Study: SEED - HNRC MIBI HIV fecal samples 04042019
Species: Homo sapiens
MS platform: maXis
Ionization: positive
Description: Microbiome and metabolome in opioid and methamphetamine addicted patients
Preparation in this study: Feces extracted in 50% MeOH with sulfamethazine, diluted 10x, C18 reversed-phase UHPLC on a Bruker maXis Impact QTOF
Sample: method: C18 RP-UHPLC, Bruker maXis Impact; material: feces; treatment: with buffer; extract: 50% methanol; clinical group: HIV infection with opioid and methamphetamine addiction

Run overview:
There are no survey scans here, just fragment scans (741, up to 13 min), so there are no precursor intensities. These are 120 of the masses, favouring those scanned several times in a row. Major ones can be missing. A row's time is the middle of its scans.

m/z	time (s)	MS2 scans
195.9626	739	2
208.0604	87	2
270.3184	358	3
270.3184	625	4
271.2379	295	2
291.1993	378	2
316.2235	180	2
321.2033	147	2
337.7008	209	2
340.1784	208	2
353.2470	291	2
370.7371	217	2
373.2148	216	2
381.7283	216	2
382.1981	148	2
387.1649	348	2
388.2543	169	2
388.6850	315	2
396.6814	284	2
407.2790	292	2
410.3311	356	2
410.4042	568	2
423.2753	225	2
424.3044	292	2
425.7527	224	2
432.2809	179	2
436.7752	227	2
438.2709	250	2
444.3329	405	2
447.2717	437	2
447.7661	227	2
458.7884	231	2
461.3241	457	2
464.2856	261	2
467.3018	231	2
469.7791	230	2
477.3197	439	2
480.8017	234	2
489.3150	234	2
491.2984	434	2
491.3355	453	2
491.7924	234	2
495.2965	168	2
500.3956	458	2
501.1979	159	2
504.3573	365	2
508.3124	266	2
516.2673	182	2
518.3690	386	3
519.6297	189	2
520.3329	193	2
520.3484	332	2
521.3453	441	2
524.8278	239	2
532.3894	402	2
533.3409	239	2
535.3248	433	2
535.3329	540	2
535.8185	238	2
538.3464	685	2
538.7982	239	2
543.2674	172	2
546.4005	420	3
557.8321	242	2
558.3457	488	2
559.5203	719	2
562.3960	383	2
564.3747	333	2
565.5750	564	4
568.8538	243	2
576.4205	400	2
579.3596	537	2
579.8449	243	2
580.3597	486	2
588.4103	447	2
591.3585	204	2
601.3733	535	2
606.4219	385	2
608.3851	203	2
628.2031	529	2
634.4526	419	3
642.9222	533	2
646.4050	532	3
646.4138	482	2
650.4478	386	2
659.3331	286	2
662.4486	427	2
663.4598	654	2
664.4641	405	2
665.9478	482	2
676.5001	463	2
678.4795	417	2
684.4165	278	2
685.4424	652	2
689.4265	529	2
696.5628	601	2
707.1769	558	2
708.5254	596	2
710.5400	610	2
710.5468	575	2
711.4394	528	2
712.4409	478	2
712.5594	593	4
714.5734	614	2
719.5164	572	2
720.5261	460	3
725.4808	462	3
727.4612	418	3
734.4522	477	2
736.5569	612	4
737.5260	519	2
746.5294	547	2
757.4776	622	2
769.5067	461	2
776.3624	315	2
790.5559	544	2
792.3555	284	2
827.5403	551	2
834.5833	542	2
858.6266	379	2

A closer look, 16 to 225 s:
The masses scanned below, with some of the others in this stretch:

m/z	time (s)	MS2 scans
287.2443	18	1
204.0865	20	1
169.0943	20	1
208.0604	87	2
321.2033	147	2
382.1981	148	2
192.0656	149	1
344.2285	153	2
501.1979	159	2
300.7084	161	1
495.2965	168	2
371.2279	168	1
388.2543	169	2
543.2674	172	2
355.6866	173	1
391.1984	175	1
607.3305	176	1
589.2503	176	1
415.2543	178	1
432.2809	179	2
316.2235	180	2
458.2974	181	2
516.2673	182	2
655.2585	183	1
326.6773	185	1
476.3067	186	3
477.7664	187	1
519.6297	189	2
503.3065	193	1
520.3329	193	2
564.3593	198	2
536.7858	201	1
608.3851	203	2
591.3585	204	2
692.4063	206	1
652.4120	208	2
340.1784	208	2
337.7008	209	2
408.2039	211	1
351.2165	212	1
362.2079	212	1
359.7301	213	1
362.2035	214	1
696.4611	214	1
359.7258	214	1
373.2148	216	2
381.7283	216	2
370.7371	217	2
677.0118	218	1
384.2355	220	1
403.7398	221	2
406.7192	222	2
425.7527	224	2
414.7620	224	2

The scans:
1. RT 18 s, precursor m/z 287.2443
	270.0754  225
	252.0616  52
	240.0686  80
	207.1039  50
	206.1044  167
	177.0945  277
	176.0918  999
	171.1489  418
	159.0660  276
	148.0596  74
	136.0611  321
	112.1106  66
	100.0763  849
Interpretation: Ion formula probably C14H31N4O2+. This scan alone may not settle the call. Much of the strong signal is not assigned to this ion.

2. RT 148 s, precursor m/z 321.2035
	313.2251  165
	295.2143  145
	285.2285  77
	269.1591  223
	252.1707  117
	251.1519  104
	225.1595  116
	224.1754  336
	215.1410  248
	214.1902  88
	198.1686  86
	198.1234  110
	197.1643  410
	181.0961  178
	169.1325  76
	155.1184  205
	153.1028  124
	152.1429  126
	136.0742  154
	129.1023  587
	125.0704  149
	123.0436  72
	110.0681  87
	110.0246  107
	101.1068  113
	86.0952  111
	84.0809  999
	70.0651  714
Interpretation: Fragments with one fitting formula: 155.1184 C8H15N2O+, 152.1429 C10H18N+, 129.1023 C6H13N2O+, 101.1068 C5H13N2+, 84.0809 C5H10N+, 70.0651 C4H8N+. No formula scored well. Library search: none.

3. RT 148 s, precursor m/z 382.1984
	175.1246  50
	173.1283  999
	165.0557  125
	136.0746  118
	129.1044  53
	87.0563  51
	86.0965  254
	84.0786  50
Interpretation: Ion C18H28N3O6+, likely [M+H]+ of C18H27N3O6; structure open. (p = 0.99).
Annotated peaks:
  m/z 86.0965 C5H12N+
  m/z 136.0746 C8H10NO+
  m/z 173.1283 C8H17N2O2+
Structure candidates for C18H27N3O6 [M+H]+, most likely first:
  Ser-Leu-Tyr, CC(C)CC(NC(=O)C(N)CO)C(=O)NC(Cc1ccc(O)cc1)C(=O)O, p=0.06
  Ser-Ile-Tyr, CCC(C)C(NC(=O)C(N)CO)C(=O)NC(Cc1ccc(O)cc1)C(=O)O, p=0.04
  not listed, p=0.90

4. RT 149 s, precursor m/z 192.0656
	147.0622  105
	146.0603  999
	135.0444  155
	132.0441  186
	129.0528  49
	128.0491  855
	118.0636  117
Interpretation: Likely (2-oxo-2,3-dihydro-1H-indol-3-yl)acetic acid, O=C(O)CC1C(O)=Nc2ccccc21 (C10H9NO3, [M+H]+). (p = 0.88).
Annotated peaks:
  m/z 128.0491 C9H6N+ (CH2O2 + H2O lost)
  m/z 132.0441 C8H6NO+ (*C1C(O)=Nc2ccccc21)
  m/z 135.0444 C8H7O2+ (C2H3NO lost)
  m/z 146.0603 C9H8NO+ (CH2O2 lost)
Structure candidates for C10H9NO3 [M+H]+, most likely first:
  (2-oxo-2,3-dihydro-1H-indol-3-yl)acetic acid, O=C(O)CC1C(O)=Nc2ccccc21, p=0.88
  not listed, p=0.12

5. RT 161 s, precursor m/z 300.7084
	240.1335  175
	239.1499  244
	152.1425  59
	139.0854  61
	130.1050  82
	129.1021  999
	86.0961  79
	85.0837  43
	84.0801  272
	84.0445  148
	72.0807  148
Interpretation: Fragments with one fitting formula: 86.0961 C5H12N+, 84.0801 C5H10N+, 84.0445 C4H6NO+, 72.0807 C4H10N+. No formula scored well. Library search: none.

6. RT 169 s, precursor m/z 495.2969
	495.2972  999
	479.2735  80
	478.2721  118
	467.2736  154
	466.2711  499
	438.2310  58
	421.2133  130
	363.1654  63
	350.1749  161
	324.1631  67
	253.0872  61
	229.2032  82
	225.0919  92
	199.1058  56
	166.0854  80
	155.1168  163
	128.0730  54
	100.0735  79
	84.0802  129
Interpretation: Ion C28H39N4O4+, likely [M+H]+ of C28H38N4O4; structure open. This scan alone may not settle the call. (p = 0.92).
Annotated peaks:
  m/z 84.0802 C5H10N+
  m/z 155.1168 C8H15N2O+
  m/z 166.0854 C9H12NO2+
  m/z 225.0919 C15H13O2+
  m/z 253.0872 C19H11N+•
  m/z 350.1749 C22H24NO3+
  m/z 421.2133 C25H29N2O4+ (C3H10N2 lost)
  m/z 466.2711 C27H36N3O4+ (CH3N lost)
  m/z 495.2972 C28H39N4O4+ (precursor)

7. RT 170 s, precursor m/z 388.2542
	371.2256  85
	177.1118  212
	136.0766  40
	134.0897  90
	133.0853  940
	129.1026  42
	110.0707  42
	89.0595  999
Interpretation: Likely Octaethylene glycol, OCCOCCOCCOCCOCCOCCOCCOCCO (C16H34O9, [M+NH4]+). (p = 0.89).
Annotated peaks:
  m/z 89.0595 C4H9O2+ (*CCOCCO)
  m/z 177.1118 C8H17O4+ (*CCOCCOCCOCCO)
  m/z 371.2256 C16H35O9+ (NH3 lost)
Structure candidates for C16H34O9 [M+NH4]+, most likely first:
  Octaethylene glycol, OCCOCCOCCOCCOCCOCCOCCOCCO, p=0.89
  not listed, p=0.11

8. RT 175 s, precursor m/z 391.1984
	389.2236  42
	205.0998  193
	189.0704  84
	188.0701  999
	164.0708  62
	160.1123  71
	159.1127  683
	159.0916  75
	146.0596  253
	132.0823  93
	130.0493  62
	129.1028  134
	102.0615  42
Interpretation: Ion C19H27N4O5+, likely [M+H]+ of C19H26N4O5; structure open. (p = 0.94).
Annotated peaks:
  m/z 129.1028 C6H13N2O+
  m/z 130.0493 C5H8NO3+
  m/z 146.0596 C9H8NO+
  m/z 159.0916 C10H11N2+
  m/z 159.1127 C7H15N2O2+
  m/z 160.1123 C11H14N+
  m/z 164.0708 C9H10NO2+
  m/z 188.0701 C11H10NO2+
  m/z 189.0704 C15H9+
  m/z 205.0998 C16H13+
Structure candidates for C19H26N4O5 [M+H]+, most likely first:
  CC(C)C(N)C(=O)NC(CO)C(=O)NC(Cc1c[nH]c2ccccc12)C(=O)O, p=0.21
  CC(C)C(NC(=O)C(N)CO)C(=O)NC(Cc1c[nH]c2ccccc12)C(=O)O, p=0.03
  not listed, p=0.76

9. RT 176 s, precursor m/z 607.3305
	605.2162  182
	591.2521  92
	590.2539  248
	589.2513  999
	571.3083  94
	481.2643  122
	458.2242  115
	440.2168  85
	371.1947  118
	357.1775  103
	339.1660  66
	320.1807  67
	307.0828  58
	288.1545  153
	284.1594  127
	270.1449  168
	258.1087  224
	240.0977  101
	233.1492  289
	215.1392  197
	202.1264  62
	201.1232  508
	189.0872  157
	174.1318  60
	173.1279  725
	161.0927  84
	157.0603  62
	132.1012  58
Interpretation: Ion C25H47N6O11+, likely [M+H]+ of C25H46N6O11; structure open. (p = 0.97). Class: Carboxylic acids and derivatives.
Annotated peaks:
  m/z 132.1012 C6H14NO2+
  m/z 157.0603 C6H9N2O3+
  m/z 161.0927 C6H13N2O3+
  m/z 173.1279 C8H17N2O2+
  m/z 201.1232 C9H17N2O3+
  m/z 215.1392 C10H19N2O3+
  m/z 240.0977 C10H14N3O4+
  m/z 258.1087 C10H16N3O5+
  m/z 270.1449 C12H20N3O4+
  m/z 284.1594 C13H22N3O4+
  m/z 288.1545 C12H22N3O5+
  m/z 320.1807 C13H26N3O6+
  m/z 371.1947 C18H29NO7+•
  m/z 458.2242 C19H32N5O8+
  m/z 571.3083 C25H43N6O9+ (2 H2O lost)

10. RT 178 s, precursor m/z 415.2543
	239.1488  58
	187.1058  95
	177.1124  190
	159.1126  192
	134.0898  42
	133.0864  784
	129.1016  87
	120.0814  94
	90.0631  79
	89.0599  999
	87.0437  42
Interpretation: Likely Nonaethylene glycol, OCCOCCOCCOCCOCCOCCOCCOCCOCCO (C18H38O10, [M+H]+). This scan alone may not settle the call. (p = 0.76).
Annotated peaks:
  m/z 87.0437 C4H7O2+
  m/z 89.0599 C4H9O2+ (*CCOCCO)
  m/z 177.1124 C8H17O4+ (*CCOCCOCCOCCO)
  m/z 239.1488 C10H23O6+ (*OCCOCCOCCOCCOCCO)
Structure candidates for C18H38O10 [M+H]+, most likely first:
  Nonaethylene glycol, OCCOCCOCCOCCOCCOCCOCCOCCOCCO, p=0.76
  OCCOCCOCCOCCOCCOCC(O)CCC(CO)(CO)CO, p=0.03
  not listed, p=0.21

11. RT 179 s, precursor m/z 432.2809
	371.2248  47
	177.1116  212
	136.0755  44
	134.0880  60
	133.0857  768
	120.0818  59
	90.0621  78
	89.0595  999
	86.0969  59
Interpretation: Elutes with scan 10, and together they fit one molecule, C18H38O10, as [M+H]+ there and [M+NH4]+ here. Likely Nonaethylene glycol, OCCOCCOCCOCCOCCOCCOCCOCCOCCO (C18H38O10, [M+NH4]+). (p = 0.86).
Annotated peaks:
  m/z 89.0595 C4H9O2+ (*CCOCCO)
  m/z 177.1116 C8H17O4+ (*CCOCCOCCOCCO)
Structure candidates for C18H38O10 [M+NH4]+, most likely first:
  Nonaethylene glycol, OCCOCCOCCOCCOCCOCCOCCOCCOCCO, p=0.86
  not listed, p=0.14

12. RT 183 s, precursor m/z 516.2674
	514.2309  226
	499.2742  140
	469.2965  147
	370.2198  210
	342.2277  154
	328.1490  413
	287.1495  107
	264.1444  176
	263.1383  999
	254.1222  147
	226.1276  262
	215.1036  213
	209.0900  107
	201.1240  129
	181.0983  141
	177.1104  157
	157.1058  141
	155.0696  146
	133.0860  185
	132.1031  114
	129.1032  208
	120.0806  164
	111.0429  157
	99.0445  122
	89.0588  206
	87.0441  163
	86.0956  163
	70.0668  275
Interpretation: Fragments with one fitting formula: 120.0806 C8H10N+, 99.0445 C5H7O2+, 89.0588 C4H9O2+, 87.0441 C4H7O2+, 86.0956 C5H12N+. No formula scored well. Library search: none.

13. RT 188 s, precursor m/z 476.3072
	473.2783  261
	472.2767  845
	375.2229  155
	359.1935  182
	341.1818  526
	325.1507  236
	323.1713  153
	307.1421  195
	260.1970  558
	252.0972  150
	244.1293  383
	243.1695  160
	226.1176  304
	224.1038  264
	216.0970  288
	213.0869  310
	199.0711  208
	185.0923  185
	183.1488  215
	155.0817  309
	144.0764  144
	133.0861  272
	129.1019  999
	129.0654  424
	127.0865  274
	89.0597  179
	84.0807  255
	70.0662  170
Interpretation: Ion formula probably C20H46NO11+. This scan alone may not settle the call. Much of the strong signal is not assigned to this ion.

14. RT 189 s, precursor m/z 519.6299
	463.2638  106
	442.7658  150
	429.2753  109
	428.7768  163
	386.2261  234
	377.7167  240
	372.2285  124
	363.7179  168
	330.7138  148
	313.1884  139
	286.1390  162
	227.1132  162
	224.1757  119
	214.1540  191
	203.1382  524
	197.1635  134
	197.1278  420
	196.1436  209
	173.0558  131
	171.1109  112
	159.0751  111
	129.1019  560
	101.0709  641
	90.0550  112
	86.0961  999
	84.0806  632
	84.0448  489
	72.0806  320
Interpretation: Fragments with one fitting formula: 101.0709 C4H9N2O+, 90.0550 C3H8NO2+, 86.0961 C5H12N+, 84.0806 C5H10N+, 84.0448 C4H6NO+, 72.0806 C4H10N+. No formula scored well. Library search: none.

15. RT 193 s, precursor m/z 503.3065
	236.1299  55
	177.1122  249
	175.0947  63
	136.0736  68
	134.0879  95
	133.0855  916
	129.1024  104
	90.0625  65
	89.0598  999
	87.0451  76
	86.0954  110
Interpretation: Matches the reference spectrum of undecaethylene glycol. Formula C22H46O12, ion [M+H]+, structure OCCOCCOCCOCCOCCOCCOCCOCCOCCOCCOCCO. Stereochemistry is not determined.
Annotated peaks:
  m/z 89.0598 C4H9O2+ (*CCOCCO)
  m/z 177.1122 C8H17O4+ (*CCOCCOCCOCCO)

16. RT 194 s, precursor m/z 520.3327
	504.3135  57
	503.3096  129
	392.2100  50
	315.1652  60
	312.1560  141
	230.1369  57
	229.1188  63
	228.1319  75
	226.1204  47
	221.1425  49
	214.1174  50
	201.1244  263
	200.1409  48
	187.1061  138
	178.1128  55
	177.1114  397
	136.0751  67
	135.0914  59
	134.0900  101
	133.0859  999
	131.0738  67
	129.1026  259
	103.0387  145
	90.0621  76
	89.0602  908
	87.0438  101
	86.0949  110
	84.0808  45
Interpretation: Appears at about the same time as scan 15, and together they fit one molecule, C22H46O12, as [M+H]+ there and [M+NH4]+ here. Likely undecaethylene glycol, OCCOCCOCCOCCOCCOCCOCCOCCOCCOCCOCCO (C22H46O12, [M+NH4]+). This scan alone may not settle the call. (p = 0.79).
Annotated peaks:
  m/z 87.0438 C4H7O2+
  m/z 89.0602 C4H9O2+ (*CCOCCO)
  m/z 103.0387 C4H7O3+
  m/z 177.1114 C8H17O4+ (*CCOCCOCCOCCO)
  m/z 315.1652 C12H27O9+
Structure candidates for C22H46O12 [M+NH4]+, most likely first:
  undecaethylene glycol, OCCOCCOCCOCCOCCOCCOCCOCCOCCOCCOCCO, p=0.79
  CCOC(O)COCCOCCOCCOCCOCCOCCOCCOCCOCCO, p=0.05
  not listed, p=0.16

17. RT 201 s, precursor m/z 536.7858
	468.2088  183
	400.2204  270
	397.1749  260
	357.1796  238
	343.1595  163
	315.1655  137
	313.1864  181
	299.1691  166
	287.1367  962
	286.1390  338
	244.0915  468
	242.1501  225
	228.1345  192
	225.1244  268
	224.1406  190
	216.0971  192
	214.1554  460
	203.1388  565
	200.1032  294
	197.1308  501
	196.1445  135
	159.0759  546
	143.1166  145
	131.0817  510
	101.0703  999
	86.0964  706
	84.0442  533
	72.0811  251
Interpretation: Fragments with one fitting formula: 159.0759 C6H11N2O3+, 101.0703 C4H9N2O+, 86.0964 C5H12N+, 84.0442 C4H6NO+, 72.0811 C4H10N+. No formula scored well. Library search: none.

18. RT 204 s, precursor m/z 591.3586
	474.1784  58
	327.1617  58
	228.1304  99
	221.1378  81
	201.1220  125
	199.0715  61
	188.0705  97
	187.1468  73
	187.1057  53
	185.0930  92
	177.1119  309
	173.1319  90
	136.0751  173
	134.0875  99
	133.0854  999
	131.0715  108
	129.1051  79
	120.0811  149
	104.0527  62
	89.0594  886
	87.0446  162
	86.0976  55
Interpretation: Fragments with one fitting formula: 173.1319 C13H17+, 120.0811 C8H10N+, 89.0594 C4H9O2+, 87.0446 C4H7O2+. No formula scored well. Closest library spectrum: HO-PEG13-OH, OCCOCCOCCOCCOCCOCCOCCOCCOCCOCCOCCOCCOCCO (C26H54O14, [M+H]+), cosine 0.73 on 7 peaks; too weak to name it.

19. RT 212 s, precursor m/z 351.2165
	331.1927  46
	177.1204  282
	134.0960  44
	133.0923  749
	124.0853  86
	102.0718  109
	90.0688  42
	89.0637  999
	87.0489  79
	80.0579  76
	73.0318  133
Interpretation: Ion formula C20H31O5+; adduct and structure open. This scan alone may not settle the call. Much of the strong signal is not assigned to this ion.

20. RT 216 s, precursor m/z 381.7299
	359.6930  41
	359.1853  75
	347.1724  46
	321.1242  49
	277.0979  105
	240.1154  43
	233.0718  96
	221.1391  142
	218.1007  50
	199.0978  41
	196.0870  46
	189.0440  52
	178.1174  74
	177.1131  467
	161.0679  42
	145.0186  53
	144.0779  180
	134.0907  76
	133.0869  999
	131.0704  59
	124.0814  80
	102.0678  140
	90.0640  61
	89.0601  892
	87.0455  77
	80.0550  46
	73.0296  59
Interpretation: Fragments with one fitting formula: 131.0704 C6H11O3+, 89.0601 C4H9O2+. No formula scored well. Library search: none.

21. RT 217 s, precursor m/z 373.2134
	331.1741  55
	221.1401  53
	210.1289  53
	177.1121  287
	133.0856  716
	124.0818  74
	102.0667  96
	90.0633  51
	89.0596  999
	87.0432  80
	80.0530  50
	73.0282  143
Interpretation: Reads as magnesium adduct ion (MgC17H35NO4S+). (p = 0.54)

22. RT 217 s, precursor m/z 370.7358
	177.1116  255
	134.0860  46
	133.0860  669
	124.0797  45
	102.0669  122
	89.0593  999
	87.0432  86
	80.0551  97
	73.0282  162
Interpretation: Fragments with one fitting formula: 89.0593 C4H9O2+, 87.0432 C4H7O2+, 73.0282 C3H5O2+. No formula scored well. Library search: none.

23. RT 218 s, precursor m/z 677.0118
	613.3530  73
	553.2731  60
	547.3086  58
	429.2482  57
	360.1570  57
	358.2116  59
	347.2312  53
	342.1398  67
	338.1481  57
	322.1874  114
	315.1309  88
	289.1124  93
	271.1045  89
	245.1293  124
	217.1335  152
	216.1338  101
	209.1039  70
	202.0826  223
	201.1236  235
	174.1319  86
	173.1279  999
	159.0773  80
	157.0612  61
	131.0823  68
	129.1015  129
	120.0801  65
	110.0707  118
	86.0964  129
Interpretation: Fragments with one fitting formula: 120.0801 C8H10N+, 110.0707 C5H8N3+, 86.0964 C5H12N+. No formula scored well. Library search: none.

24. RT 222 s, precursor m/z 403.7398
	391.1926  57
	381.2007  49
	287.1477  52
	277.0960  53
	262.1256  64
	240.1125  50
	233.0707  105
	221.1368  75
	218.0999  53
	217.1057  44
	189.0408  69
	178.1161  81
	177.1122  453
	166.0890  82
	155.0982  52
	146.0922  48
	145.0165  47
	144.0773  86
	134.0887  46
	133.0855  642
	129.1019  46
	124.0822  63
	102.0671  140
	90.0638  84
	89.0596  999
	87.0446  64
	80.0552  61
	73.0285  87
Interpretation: Fragments with one fitting formula: 89.0596 C4H9O2+, 87.0446 C4H7O2+, 73.0285 C3H5O2+. No formula scored well. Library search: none.

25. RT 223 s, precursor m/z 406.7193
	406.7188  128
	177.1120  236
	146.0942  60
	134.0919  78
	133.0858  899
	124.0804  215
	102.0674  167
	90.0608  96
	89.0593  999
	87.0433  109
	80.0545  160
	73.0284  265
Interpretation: Fragments with one fitting formula: 89.0593 C4H9O2+, 87.0433 C4H7O2+, 73.0284 C3H5O2+. No formula scored well. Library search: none.

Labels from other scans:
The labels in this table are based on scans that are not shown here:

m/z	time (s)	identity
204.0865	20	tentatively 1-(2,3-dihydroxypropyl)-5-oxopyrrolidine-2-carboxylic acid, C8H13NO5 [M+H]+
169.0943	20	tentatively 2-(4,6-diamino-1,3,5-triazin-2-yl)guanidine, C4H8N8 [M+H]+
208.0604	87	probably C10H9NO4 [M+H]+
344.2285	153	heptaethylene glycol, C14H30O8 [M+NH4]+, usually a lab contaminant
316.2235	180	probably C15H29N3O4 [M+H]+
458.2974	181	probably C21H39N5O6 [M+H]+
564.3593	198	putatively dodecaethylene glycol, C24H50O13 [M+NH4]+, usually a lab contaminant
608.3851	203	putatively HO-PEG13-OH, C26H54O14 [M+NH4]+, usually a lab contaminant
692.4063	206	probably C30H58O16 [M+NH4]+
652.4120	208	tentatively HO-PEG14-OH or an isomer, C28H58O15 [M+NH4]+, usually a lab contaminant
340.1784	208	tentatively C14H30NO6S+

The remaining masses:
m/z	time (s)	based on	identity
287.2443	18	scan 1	tentatively C14H31N4O2+ (the spectrum may be mixed)
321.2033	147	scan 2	unknown
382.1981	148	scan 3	probably C18H27N3O6 [M+H]+
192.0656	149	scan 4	likely (2-oxo-2,3-dihydro-1H-indol-3-yl)acetic acid, C10H9NO3 [M+H]+
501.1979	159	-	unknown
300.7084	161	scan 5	unknown
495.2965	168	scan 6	probably C28H38N4O4 [M+H]+
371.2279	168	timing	probably [M+H]+ of the molecule that gives 388.2543 (likely Octaethylene glycol), usually a lab contaminant
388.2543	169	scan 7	likely Octaethylene glycol, C16H34O9 [M+NH4]+, usually a lab contaminant
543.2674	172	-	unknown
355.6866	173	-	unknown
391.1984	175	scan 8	probably C19H26N4O5 [M+H]+
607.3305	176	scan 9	probably C25H46N6O11 [M+H]+
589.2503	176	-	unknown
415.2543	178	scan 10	likely Nonaethylene glycol, C18H38O10 [M+H]+, usually a lab contaminant
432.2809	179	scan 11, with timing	probably [M+NH4]+ of the molecule that gives 415.2543 (likely Nonaethylene glycol), usually a lab contaminant
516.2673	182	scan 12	unknown
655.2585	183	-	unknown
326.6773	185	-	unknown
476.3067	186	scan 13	tentatively C20H46NO11+ (the spectrum may be mixed)
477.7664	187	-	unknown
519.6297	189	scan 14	unknown
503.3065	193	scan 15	putatively undecaethylene glycol, C22H46O12 [M+H]+, usually a lab contaminant
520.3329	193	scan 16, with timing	probably [M+NH4]+ of the molecule that gives 503.3065 (putatively undecaethylene glycol), usually a lab contaminant
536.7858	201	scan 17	unknown
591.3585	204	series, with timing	probably [M+H]+ of the molecule that gives 608.3851 (putatively HO-PEG13-OH), usually a lab contaminant
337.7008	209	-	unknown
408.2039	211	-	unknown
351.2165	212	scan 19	probably C20H31O5+ (the spectrum may be mixed)
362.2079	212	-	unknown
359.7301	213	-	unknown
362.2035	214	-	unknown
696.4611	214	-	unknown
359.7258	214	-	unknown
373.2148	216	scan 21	probably a magnesium adduct ion
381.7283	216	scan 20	unknown
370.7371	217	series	probably an ethoxylated polymer, one of a series 44.026 Da apart in neutral mass
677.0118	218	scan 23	unknown
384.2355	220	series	probably an ethoxylated polymer, one of a series 44.026 Da apart in neutral mass
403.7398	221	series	probably an ethoxylated polymer, one of a series 44.026 Da apart in neutral mass
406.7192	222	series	probably an ethoxylated polymer, one of a series 44.026 Da apart in neutral mass
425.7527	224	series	probably an ethoxylated polymer, one of a series 44.026 Da apart in neutral mass
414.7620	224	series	probably an ethoxylated polymer, one of a series 44.026 Da apart in neutral mass

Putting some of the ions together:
- At 169 s, 2 masses probably come from one molecule, likely Octaethylene glycol (C16H34O9), usually a lab contaminant: 388.2543 [M+NH4]+ and 371.2279 [M+H]+.
- At 178 s, 2 masses probably come from one molecule, likely Nonaethylene glycol (C18H38O10), usually a lab contaminant: 415.2543 [M+H]+ and 432.2809 [M+NH4]+.
- At 193 s, 2 masses probably come from one molecule, putatively undecaethylene glycol (C22H46O12), usually a lab contaminant: 503.3065 [M+H]+ and 520.3329 [M+NH4]+.
- At 203 s, 2 masses probably come from one molecule, putatively HO-PEG13-OH (C26H54O14), usually a lab contaminant: 608.3851 [M+NH4]+ and 591.3585 [M+H]+.